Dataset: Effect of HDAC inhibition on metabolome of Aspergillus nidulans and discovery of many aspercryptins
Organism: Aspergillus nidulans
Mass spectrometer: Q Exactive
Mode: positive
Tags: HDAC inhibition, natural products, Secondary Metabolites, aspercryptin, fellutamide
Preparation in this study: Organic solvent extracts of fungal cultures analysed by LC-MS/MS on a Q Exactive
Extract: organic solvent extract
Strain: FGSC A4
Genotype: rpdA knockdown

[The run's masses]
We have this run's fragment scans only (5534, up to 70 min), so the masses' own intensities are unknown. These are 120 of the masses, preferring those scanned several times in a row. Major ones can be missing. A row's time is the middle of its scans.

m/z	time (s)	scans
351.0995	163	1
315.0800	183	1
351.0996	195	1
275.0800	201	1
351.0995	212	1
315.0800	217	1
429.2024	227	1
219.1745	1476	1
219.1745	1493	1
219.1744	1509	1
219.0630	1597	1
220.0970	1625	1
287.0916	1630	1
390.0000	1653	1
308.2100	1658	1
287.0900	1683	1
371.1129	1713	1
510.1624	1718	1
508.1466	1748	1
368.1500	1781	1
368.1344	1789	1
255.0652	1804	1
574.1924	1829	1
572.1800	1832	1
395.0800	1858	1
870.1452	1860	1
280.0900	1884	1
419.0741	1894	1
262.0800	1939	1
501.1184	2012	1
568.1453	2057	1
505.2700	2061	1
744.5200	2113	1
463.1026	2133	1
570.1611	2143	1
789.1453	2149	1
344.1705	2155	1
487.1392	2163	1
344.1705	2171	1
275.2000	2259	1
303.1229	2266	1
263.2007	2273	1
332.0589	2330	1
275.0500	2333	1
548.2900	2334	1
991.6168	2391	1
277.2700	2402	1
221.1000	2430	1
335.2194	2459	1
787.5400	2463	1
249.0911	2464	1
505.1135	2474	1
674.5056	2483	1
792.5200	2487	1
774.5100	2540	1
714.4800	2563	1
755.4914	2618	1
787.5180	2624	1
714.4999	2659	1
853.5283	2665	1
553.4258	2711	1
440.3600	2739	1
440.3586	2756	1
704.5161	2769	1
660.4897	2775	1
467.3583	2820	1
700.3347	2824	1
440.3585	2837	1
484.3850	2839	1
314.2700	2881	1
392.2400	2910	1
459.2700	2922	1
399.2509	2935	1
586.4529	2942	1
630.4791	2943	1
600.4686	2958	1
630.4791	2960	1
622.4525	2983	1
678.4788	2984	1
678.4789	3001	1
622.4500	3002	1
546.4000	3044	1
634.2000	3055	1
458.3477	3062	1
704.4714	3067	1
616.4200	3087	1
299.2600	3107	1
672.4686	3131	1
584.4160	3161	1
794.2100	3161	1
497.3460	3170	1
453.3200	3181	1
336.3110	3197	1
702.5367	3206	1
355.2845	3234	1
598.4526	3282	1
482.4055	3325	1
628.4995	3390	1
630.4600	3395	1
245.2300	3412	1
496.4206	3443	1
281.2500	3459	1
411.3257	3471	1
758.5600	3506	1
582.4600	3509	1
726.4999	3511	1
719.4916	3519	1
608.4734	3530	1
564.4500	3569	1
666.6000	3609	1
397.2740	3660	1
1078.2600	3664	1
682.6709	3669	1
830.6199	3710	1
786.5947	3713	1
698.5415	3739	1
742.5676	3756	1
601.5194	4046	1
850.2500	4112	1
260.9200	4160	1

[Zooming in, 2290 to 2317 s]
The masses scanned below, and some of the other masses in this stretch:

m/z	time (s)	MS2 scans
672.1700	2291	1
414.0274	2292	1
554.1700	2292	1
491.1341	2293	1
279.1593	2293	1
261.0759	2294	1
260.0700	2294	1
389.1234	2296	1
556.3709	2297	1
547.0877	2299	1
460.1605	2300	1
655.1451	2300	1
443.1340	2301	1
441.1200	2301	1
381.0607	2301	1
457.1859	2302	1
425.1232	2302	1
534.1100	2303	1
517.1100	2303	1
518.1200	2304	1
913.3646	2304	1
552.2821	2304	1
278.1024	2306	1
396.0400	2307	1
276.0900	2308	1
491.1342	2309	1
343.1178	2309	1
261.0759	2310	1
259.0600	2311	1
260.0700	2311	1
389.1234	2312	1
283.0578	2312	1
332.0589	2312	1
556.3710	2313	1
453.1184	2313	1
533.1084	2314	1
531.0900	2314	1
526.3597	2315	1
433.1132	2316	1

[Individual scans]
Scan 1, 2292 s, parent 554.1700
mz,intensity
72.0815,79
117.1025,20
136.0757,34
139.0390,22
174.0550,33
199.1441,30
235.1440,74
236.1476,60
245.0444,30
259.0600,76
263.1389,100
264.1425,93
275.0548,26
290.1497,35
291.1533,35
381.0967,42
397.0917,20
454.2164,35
Small ions: 117.1025 C5H13N2O+, 72.0815 C4H10N+.

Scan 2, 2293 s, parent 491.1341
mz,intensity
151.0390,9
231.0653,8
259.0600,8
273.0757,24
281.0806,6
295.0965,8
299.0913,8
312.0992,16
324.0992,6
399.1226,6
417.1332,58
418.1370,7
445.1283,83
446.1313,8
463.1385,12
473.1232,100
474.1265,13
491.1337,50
Composition C27H23O9+; not identified further.
Peak formulas, by exact mass:
151.0390: C8H7O3+
231.0653: C13H11O4+
259.0600: C14H11O5+
273.0757: C15H13O5+
281.0806: C17H13O4+
295.0965: C18H15O4+
299.0913: C17H15O5+
312.0992: C18H16O5+•
399.1226: C25H19O5+ (C2H4O4 lost)
417.1332: C25H21O6+ (C2H2O3 lost)
445.1283: C26H21O7+ (CH2O2 lost)
463.1385: C26H23O8+ (CO lost)
473.1232: C27H21O8+ (H2O lost)
491.1337: C27H23O9+ precursor

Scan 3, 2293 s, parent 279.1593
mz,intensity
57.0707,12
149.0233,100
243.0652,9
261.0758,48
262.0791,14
Likely formula C16H22O4 ([M+H]+, ion C16H23O4+). Likely class: Benzene and substituted derivatives.
Peak formulas, by exact mass:
57.0707: C4H9+
149.0233: C8H5O3+
Candidates for C16H22O4 [M+H]+, with the chance of each:
Dibutyl phthalate, CCCCOC(=O)c1ccccc1C(=O)OCCCC (0.20)
Diisobutyl phthalate, CC(C)COC(=O)c1ccccc1C(=O)OCC(C)C (0.12)
Dibutyl terephthalate, CCCCOC(=O)c1ccc(C(=O)OCCCC)cc1 (0.05)
something else (0.63)

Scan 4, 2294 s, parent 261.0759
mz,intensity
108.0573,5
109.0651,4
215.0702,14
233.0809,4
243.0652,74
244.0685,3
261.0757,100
Composition C14H13O5+; not identified further. Likely class: Benzodioxins.
Peak formulas, by exact mass:
109.0651: C7H9O+
215.0702: C13H11O3+ (CH2O2 lost)
233.0809: C13H13O4+ (CO lost)
243.0652: C14H11O4+ (H2O lost)
261.0757: C14H13O5+ precursor

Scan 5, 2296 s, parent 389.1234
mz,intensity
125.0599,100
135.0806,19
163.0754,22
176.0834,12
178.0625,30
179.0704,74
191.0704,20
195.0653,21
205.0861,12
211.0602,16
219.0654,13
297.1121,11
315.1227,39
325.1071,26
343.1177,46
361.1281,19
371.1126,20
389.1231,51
Composition C20H21O8+; not identified further.
Peak formulas, by exact mass:
125.0599: C7H9O2+
135.0806: C9H11O+
163.0754: C10H11O2+
176.0834: C11H12O2+•
178.0625: C10H10O3+•
179.0704: C10H11O3+
191.0704: C11H11O3+
195.0653: C10H11O4+
205.0861: C12H13O3+
211.0602: C10H11O5+
219.0654: C12H11O4+
297.1121: C18H17O4+ (C2H4O4 lost)
315.1227: C18H19O5+ (C2H2O3 lost)
325.1071: C19H17O5+ (CH2O2 + H2O lost)
343.1177: C19H19O6+ (CH2O2 lost)
361.1281: C19H21O7+ (CO lost)
371.1126: C20H19O7+ (H2O lost)
389.1231: C20H21O8+ precursor
Candidates for C20H20O8 [M+H]+, with the chance of each:
Epoxyquinol B, CC1OC2C3=C(C(=O)C4OC4C3O)C1C1C(C)OC=C3C(O)C4OC4C(=O)C321 (0.32)
something else (0.68)

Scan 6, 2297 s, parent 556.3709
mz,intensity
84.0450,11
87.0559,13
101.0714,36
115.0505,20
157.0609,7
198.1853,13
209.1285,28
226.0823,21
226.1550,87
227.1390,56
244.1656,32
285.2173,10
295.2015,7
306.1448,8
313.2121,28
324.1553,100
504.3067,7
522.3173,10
Likely formula C27H49N5O7 ([M+H]+, ion C27H50N5O7+). Likely class: Carboxylic acids and derivatives.
Peak formulas, by exact mass:
84.0450: C4H6NO+
87.0559: C3H7N2O+
101.0714: C4H9N2O+
115.0505: C4H7N2O2+
157.0609: C6H9N2O3+
198.1853: C12H24NO+
209.1285: C11H17N2O2+
226.0823: C9H12N3O4+
226.1550: C11H20N3O2+
227.1390: C11H19N2O3+
244.1656: C11H22N3O3+
285.2173: C15H29N2O3+
324.1553: C15H22N3O5+
Candidates for C27H49N5O7 [M+H]+, with the chance of each:
CCCCCCCCCC(O)CC(=O)NC(CC(N)=O)C(=O)NC(CCC(N)=O)C(=O)NC(C=O)CC(C)C (0.46)
CC(C)CC(C=O)NC(=O)C(CCC(N)=O)NC(=O)C(CC(N)=O)NC(=O)CCCCCCCCCCCO (0.07)
CCCCCCCCCCC(O)C(=O)NC(CC(N)=O)C(=O)NC(CCC(N)=O)C(=O)NC(C=O)CC(C)C (0.05)
something else (0.42)

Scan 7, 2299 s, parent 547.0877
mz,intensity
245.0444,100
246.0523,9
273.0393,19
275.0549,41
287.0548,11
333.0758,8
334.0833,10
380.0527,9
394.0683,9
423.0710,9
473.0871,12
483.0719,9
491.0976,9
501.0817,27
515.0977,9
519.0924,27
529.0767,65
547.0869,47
Composition C28H19O12+; not identified further.
Peak formulas, by exact mass:
245.0444: C13H9O5+
273.0393: C14H9O6+
275.0549: C14H11O6+
287.0548: C15H11O6+
333.0758: C20H13O5+
423.0710: C22H15O9+
473.0871: C26H17O9+ (C2H2O3 lost)
483.0719: C27H15O9+ (CH2O2 + H2O lost)
491.0976: C26H19O10+ (C2O2 lost)
501.0817: C27H17O10+ (CH2O2 lost)
519.0924: C27H19O11+ (CO lost)
529.0767: C28H17O11+ (H2O lost)
547.0869: C28H19O12+ precursor

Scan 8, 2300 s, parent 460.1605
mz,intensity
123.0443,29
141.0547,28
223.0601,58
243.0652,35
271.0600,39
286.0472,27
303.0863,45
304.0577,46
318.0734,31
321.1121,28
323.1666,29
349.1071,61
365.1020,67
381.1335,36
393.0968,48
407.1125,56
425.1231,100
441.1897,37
Likely formula C23H22O9 ([M+NH4]+, ion C23H26NO9+).
Peak formulas, by exact mass:
123.0443: C7H7O2+
141.0547: C7H9O3+
223.0601: C11H11O5+
243.0652: C14H11O4+
271.0600: C15H11O5+
286.0472: C15H10O6+•
303.0863: C16H15O6+
304.0577: C15H12O7+•
318.0734: C16H14O7+•
321.1121: C20H17O4+
323.1666: C21H23O3+
349.1071: C21H17O5+
365.1020: C21H17O6+
381.1335: C22H21O6+ (CH5NO3 lost)
393.0968: C22H17O7+
407.1125: C23H19O7+ (2 H2O + NH3 lost)
425.1231: C23H21O8+ (H2O + NH3 lost)

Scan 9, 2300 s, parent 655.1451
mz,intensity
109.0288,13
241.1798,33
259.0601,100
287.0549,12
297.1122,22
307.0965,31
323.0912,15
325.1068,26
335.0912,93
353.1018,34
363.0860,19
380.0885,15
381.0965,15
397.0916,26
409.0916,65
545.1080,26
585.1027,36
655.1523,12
Best ion formula, uncertain: C35H27O13+.
Peak formulas, by exact mass:
109.0288: C6H5O2+
259.0601: C14H11O5+
287.0549: C15H11O6+
297.1122: C18H17O4+
307.0965: C19H15O4+
323.0912: C19H15O5+
325.1068: C19H17O5+
335.0912: C20H15O5+
353.1018: C20H17O6+
363.0860: C21H15O6+
380.0885: C21H16O7+•
381.0965: C21H17O7+
397.0916: C21H17O8+
409.0916: C22H17O8+
545.1080: C29H21O11+
585.1027: C31H21O12+ (C4H6O lost)
655.1523: C35H27O13+ precursor

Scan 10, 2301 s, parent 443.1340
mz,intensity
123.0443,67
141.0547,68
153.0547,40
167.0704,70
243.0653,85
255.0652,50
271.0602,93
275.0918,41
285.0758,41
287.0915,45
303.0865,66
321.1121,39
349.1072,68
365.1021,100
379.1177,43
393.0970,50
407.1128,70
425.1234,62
Composition C23H23O9+; not identified further.
Peak formulas, by exact mass:
123.0443: C7H7O2+
141.0547: C7H9O3+
153.0547: C8H9O3+
167.0704: C9H11O3+
243.0653: C14H11O4+
255.0652: C15H11O4+
271.0602: C15H11O5+
275.0918: C15H15O5+
285.0758: C16H13O5+
287.0915: C16H15O5+
303.0865: C16H15O6+
321.1121: C20H17O4+
349.1072: C21H17O5+ (C2H6O4 lost)
365.1021: C21H17O6+ (C2H6O3 lost)
379.1177: C22H19O6+ (CH2O2 + H2O lost)
393.0970: C22H17O7+
407.1128: C23H19O7+ (2 H2O lost)
425.1234: C23H21O8+ (H2O lost)

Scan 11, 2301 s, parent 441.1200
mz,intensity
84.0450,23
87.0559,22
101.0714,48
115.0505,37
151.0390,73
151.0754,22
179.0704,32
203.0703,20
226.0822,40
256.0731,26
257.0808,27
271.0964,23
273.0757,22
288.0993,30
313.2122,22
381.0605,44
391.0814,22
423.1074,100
Composition C23H21O9+; not identified further.
Peak formulas, by exact mass:
151.0390: C8H7O3+
151.0754: C9H11O2+
179.0704: C10H11O3+
203.0703: C12H11O3+
256.0731: C15H12O4+•
257.0808: C15H13O4+
271.0964: C16H15O4+
273.0757: C15H13O5+
288.0993: C16H16O5+•
381.0605: C20H13O8+ (C3H8O lost)
391.0814: C22H15O7+
423.1074: C23H19O8+ (H2O lost)

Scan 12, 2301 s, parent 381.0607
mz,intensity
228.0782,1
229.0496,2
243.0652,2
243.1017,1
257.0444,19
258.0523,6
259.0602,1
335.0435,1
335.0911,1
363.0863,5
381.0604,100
Candidate ion formulas, none certain: C20H13O8+, score 0.89. Top candidate: [M+H]+ of C20H12O8. If C20H13O8+: fragment formulas: 257.0444 C14H9O5+, 229.0496 C13H9O4+.

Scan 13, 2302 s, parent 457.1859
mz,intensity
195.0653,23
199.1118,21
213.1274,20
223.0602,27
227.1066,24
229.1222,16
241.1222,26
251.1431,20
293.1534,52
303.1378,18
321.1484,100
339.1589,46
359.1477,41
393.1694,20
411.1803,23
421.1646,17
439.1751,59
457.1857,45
Reads as calcium adduct ion (CaC16H35NO11+).

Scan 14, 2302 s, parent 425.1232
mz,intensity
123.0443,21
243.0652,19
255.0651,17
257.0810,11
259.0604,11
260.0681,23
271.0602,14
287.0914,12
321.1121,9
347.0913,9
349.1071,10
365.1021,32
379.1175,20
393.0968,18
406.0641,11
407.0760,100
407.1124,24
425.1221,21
Likely formula C23H20O8 ([M+H]+, ion C23H21O8+).
Peak formulas, by exact mass:
123.0443: C7H7O2+
243.0652: C14H11O4+
255.0651: C15H11O4+
257.0810: C15H13O4+
259.0604: C14H11O5+
260.0681: C14H12O5+•
271.0602: C15H11O5+
287.0914: C16H15O5+
321.1121: C20H17O4+
347.0913: C21H15O5+ (C2H6O3 lost)
349.1071: C21H17O5+ (C2H4O3 lost)
365.1021: C21H17O6+ (C2H4O2 lost)
379.1175: C22H19O6+ (CH2O2 lost)
393.0968: C22H17O7+ (CH4O lost)
407.1124: C23H19O7+ (H2O lost)
425.1221: C23H21O8+ precursor

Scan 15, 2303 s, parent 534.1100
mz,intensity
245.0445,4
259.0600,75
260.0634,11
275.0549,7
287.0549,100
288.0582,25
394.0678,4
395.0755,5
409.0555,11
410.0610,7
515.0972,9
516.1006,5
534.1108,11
Best formula C28H13F2N7O3 as [M+H]+; not identified further.

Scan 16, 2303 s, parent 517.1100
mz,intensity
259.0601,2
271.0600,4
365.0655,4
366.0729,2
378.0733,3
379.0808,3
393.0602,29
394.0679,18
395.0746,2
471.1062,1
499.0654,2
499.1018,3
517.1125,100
Likely formula C28H20O10 ([M+H]+, ion C28H21O10+).
Peak formulas, by exact mass:
259.0601: C14H11O5+
271.0600: C15H11O5+
365.0655: C20H13O7+
378.0733: C21H14O7+•
379.0808: C21H15O7+
393.0602: C21H13O8+
394.0679: C21H14O8+•
499.1018: C28H19O9+ (H2O lost)
517.1125: C28H21O10+ precursor

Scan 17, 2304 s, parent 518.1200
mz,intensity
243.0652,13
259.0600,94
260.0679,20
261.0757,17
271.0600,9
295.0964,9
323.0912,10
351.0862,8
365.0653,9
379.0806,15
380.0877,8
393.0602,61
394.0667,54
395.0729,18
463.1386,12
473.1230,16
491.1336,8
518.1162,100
Candidate ion formulas, none certain: C26H20N3O9+, score 0.33.

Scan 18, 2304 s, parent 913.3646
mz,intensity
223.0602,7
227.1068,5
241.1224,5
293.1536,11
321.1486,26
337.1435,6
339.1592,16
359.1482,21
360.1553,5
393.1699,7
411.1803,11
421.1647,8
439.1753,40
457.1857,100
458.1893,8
Composition C50H57O16+; not identified further.
Peak formulas, by exact mass:
223.0602: C11H11O5+
227.1068: C15H15O2+
241.1224: C16H17O2+
293.1536: C20H21O2+
321.1486: C21H21O3+
337.1435: C21H21O4+
339.1592: C21H23O4+
393.1699: C24H25O5+
411.1803: C24H27O6+
421.1647: C25H25O6+
439.1753: C25H27O7+
457.1857: C25H29O8+

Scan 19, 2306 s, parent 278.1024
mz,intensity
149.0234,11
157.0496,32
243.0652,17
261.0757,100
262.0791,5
Composition C14H16NO5+; not identified further.
Peak formulas, by exact mass:
149.0234: C8H5O3+
157.0496: C7H9O4+
243.0652: C14H11O4+ (H2O + NH3 lost)
261.0757: C14H13O5+ (NH3 lost)

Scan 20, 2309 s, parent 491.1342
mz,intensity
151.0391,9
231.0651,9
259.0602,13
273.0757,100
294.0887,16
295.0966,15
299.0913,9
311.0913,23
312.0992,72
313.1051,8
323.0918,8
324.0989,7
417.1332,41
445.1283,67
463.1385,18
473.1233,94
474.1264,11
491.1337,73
Composition C27H23O9+; not identified further.
Peak formulas, by exact mass:
151.0391: C8H7O3+
231.0651: C13H11O4+
259.0602: C14H11O5+
273.0757: C15H13O5+
294.0887: C18H14O4+•
295.0966: C18H15O4+
299.0913: C17H15O5+
311.0913: C18H15O5+
312.0992: C18H16O5+•
323.0918: C19H15O5+
417.1332: C25H21O6+ (C2H2O3 lost)
445.1283: C26H21O7+ (CH2O2 lost)
463.1385: C26H23O8+ (CO lost)
473.1233: C27H21O8+ (H2O lost)
491.1337: C27H23O9+ precursor

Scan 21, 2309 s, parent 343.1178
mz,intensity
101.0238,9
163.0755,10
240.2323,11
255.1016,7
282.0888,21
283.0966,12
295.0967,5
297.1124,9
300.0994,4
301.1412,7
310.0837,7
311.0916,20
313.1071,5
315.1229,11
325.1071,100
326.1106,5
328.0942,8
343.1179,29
Composition C19H19O6+; not identified further.
Peak formulas, by exact mass:
101.0238: C4H5O3+
163.0755: C10H11O2+
255.1016: C16H15O3+ (C3H4O3 lost)
282.0888: C17H14O4+•
283.0966: C17H15O4+ (C2H4O2 lost)
295.0967: C18H15O4+ (CH4O2 lost)
297.1124: C18H17O4+ (CH2O2 lost)
311.0916: C18H15O5+ (CH4O lost)
313.1071: C18H17O5+ (CH2O lost)
315.1229: C18H19O5+ (CO lost)
325.1071: C19H17O5+ (H2O lost)
343.1179: C19H19O6+ precursor

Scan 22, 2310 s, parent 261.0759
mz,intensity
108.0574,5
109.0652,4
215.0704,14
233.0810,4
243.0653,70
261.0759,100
Composition C14H13O5+; not identified further. Likely class: Benzodioxins.
Peak formulas, by exact mass:
109.0652: C7H9O+
215.0704: C13H11O3+ (CH2O2 lost)
233.0810: C13H13O4+ (CO lost)
243.0653: C14H11O4+ (H2O lost)
261.0759: C14H13O5+ precursor

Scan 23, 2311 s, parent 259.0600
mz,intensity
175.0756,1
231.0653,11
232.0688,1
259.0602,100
Composition C14H11O5+; not identified further. Possibly formed in the source.
Peak formulas, by exact mass:
175.0756: C11H11O2+ (C3O3 lost)
231.0653: C13H11O4+ (CO lost)
259.0602: C14H11O5+ precursor

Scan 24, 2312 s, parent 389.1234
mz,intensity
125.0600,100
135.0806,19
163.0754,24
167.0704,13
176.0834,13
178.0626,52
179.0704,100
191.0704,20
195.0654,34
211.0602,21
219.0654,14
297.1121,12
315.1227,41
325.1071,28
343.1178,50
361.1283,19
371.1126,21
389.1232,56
Composition C20H21O8+; not identified further.
Peak formulas, by exact mass:
125.0600: C7H9O2+
135.0806: C9H11O+
163.0754: C10H11O2+
167.0704: C9H11O3+
176.0834: C11H12O2+•
178.0626: C10H10O3+•
179.0704: C10H11O3+
191.0704: C11H11O3+
195.0654: C10H11O4+
211.0602: C10H11O5+
219.0654: C12H11O4+
297.1121: C18H17O4+ (C2H4O4 lost)
315.1227: C18H19O5+ (C2H2O3 lost)
325.1071: C19H17O5+ (CH2O2 + H2O lost)
343.1178: C19H19O6+ (CH2O2 lost)
361.1283: C19H21O7+ (CO lost)
371.1126: C20H19O7+ (H2O lost)
389.1232: C20H21O8+ precursor
Candidates for C20H20O8 [M+H]+, with the chance of each:
Epoxyquinol B, CC1OC2C3=C(C(=O)C4OC4C3O)C1C1C(C)OC=C3C(O)C4OC4C(=O)C321 (0.32)
something else (0.68)

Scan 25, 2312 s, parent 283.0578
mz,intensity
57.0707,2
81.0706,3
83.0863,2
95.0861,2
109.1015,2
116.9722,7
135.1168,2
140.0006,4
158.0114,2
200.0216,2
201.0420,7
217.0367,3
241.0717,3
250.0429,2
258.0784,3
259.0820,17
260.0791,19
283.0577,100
Likely metal adduct ion.

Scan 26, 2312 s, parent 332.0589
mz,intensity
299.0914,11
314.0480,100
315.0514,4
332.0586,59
Candidate ion formulas, none certain: C16H14NO5S+, score 0.42; C10H15NNaO10+, score 0.31. Neutral losses: H2O to 314.0480.

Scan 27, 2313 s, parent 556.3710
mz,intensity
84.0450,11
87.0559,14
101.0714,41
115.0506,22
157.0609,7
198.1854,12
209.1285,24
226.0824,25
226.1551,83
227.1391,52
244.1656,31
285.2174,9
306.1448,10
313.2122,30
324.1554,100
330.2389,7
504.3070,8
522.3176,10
Likely formula C27H49N5O7 ([M+H]+, ion C27H50N5O7+). Likely class: Carboxylic acids and derivatives.
Peak formulas, by exact mass:
84.0450: C4H6NO+
87.0559: C3H7N2O+
101.0714: C4H9N2O+
115.0506: C4H7N2O2+
157.0609: C6H9N2O3+
198.1854: C12H24NO+
209.1285: C11H17N2O2+
226.0824: C9H12N3O4+
226.1551: C11H20N3O2+
227.1391: C11H19N2O3+
244.1656: C11H22N3O3+
285.2174: C15H29N2O3+
313.2122: C16H29N2O4+
324.1554: C15H22N3O5+
330.2389: C16H32N3O4+
Candidates for C27H49N5O7 [M+H]+, with the chance of each:
CCCCCCCCCC(O)CC(=O)NC(CC(N)=O)C(=O)NC(CCC(N)=O)C(=O)NC(C=O)CC(C)C (0.46)
CC(C)CC(C=O)NC(=O)C(CCC(N)=O)NC(=O)C(CC(N)=O)NC(=O)CCCCCCCCCCCO (0.07)
CCCCCCCCCCC(O)C(=O)NC(CC(N)=O)C(=O)NC(CCC(N)=O)C(=O)NC(C=O)CC(C)C (0.05)
something else (0.42)

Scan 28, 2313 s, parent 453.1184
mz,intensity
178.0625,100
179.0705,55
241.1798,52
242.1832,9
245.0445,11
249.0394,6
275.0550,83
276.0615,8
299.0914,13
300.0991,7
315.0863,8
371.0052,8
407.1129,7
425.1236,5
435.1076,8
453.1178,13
Likely formula C24H20O9 ([M+H]+, ion C24H21O9+).
Peak formulas, by exact mass:
178.0625: C10H10O3+•
179.0705: C10H11O3+
245.0445: C13H9O5+
249.0394: C12H9O6+
275.0550: C14H11O6+
299.0914: C17H15O5+
315.0863: C17H15O6+
407.1129: C23H19O7+ (CH2O2 lost)
425.1236: C23H21O8+ (CO lost)
435.1076: C24H19O8+ (H2O lost)
453.1178: C24H21O9+ precursor

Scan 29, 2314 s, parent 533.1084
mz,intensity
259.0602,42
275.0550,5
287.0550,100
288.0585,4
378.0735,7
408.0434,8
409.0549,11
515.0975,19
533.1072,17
Likely formula C28H20O11 ([M+H]+, ion C28H21O11+).
Peak formulas, by exact mass:
259.0602: C14H11O5+
275.0550: C14H11O6+
287.0550: C15H11O6+
409.0549: C21H13O9+
515.0975: C28H19O10+ (H2O lost)
533.1072: C28H21O11+ precursor
Candidates for C28H20O11 [M+H]+, with the chance of each:
CC1CC(=O)c2c(cc3c(-c4c(O)cc(O)c5c(O)c6c(=O)cc(CO)oc6cc45)c(O)cc(O)c3c2O)O1 (0.16)
something else (0.84)

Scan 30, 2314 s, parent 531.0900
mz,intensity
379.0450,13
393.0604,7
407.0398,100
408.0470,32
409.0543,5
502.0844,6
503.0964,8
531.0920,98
Candidate ion formulas, none certain: C26H20NaO11+, score 0.47; C20H23N2O13S+, score 0.09.

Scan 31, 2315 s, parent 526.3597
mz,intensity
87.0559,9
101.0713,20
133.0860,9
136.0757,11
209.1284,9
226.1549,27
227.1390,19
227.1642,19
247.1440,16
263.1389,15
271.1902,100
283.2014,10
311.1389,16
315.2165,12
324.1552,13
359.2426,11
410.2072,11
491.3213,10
Best ion formula, uncertain: C26H48N5O6+. A better scan would help confirm this.
Peak formulas, by exact mass:
87.0559: C3H7N2O+
101.0713: C4H9N2O+
136.0757: C8H10NO+
209.1284: C11H17N2O2+
226.1549: C11H20N3O2+
227.1390: C11H19N2O3+
227.1642: C13H23O3+
247.1440: C14H19N2O2+
263.1389: C14H19N2O3+
324.1552: C15H22N3O5+

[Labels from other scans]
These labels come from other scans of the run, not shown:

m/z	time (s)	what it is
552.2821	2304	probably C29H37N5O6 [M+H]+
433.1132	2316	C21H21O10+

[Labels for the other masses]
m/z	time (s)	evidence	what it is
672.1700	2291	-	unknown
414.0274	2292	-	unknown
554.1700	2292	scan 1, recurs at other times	unknown (perhaps background, or a peak's tail)
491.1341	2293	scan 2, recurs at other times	C27H23O9+ (perhaps background, or a peak's tail)
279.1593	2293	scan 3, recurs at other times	probably C16H22O4 [M+H]+ (perhaps background, or a peak's tail)
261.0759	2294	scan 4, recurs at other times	C14H13O5+ (perhaps background, or a peak's tail)
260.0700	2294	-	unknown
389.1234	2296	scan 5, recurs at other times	C20H21O8+ (perhaps background, or a peak's tail)
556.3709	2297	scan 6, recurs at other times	probably C27H49N5O7 [M+H]+ (perhaps background, or a peak's tail)
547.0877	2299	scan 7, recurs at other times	C28H19O12+ (perhaps background, or a peak's tail)
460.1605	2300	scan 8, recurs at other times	probably C23H22O9 [M+NH4]+ (perhaps background, or a peak's tail)
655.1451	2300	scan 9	tentatively C35H27O13+
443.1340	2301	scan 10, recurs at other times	C23H23O9+ (perhaps background, or a peak's tail)
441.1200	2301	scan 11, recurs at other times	C23H21O9+ (perhaps background, or a peak's tail)
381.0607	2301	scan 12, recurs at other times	unknown (perhaps background, or a peak's tail)
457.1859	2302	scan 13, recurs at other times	probably a calcium adduct ion (perhaps background, or a peak's tail)
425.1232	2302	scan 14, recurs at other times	probably C23H20O8 [M+H]+ (perhaps background, or a peak's tail)
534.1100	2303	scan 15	probably C28H13F2N7O3 [M+H]+
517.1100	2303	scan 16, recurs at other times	probably C28H20O10 [M+H]+ (perhaps background, or a peak's tail)
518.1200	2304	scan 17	unknown
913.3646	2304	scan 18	C50H57O16+
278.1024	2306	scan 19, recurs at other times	C14H16NO5+ (perhaps background, or a peak's tail)
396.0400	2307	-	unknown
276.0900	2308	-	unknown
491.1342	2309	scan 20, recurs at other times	C27H23O9+ (perhaps background, or a peak's tail)
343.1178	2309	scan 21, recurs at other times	C19H19O6+ (perhaps background, or a peak's tail)
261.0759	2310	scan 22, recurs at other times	C14H13O5+ (perhaps background, or a peak's tail)
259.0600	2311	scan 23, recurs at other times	C14H11O5+ (perhaps background, or a peak's tail)
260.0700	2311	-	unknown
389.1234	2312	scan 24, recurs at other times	C20H21O8+ (perhaps background, or a peak's tail)
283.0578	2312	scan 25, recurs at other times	probably a metal adduct ion (perhaps background, or a peak's tail)
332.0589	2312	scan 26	unknown
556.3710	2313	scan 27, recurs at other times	probably C27H49N5O7 [M+H]+ (perhaps background, or a peak's tail)
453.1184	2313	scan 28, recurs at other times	probably C24H20O9 [M+H]+ (perhaps background, or a peak's tail)
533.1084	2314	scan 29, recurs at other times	probably C28H20O11 [M+H]+ (perhaps background, or a peak's tail)
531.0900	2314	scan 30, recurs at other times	unknown (perhaps background, or a peak's tail)
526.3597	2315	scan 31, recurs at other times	tentatively C26H48N5O6+ (perhaps background, or a peak's tail)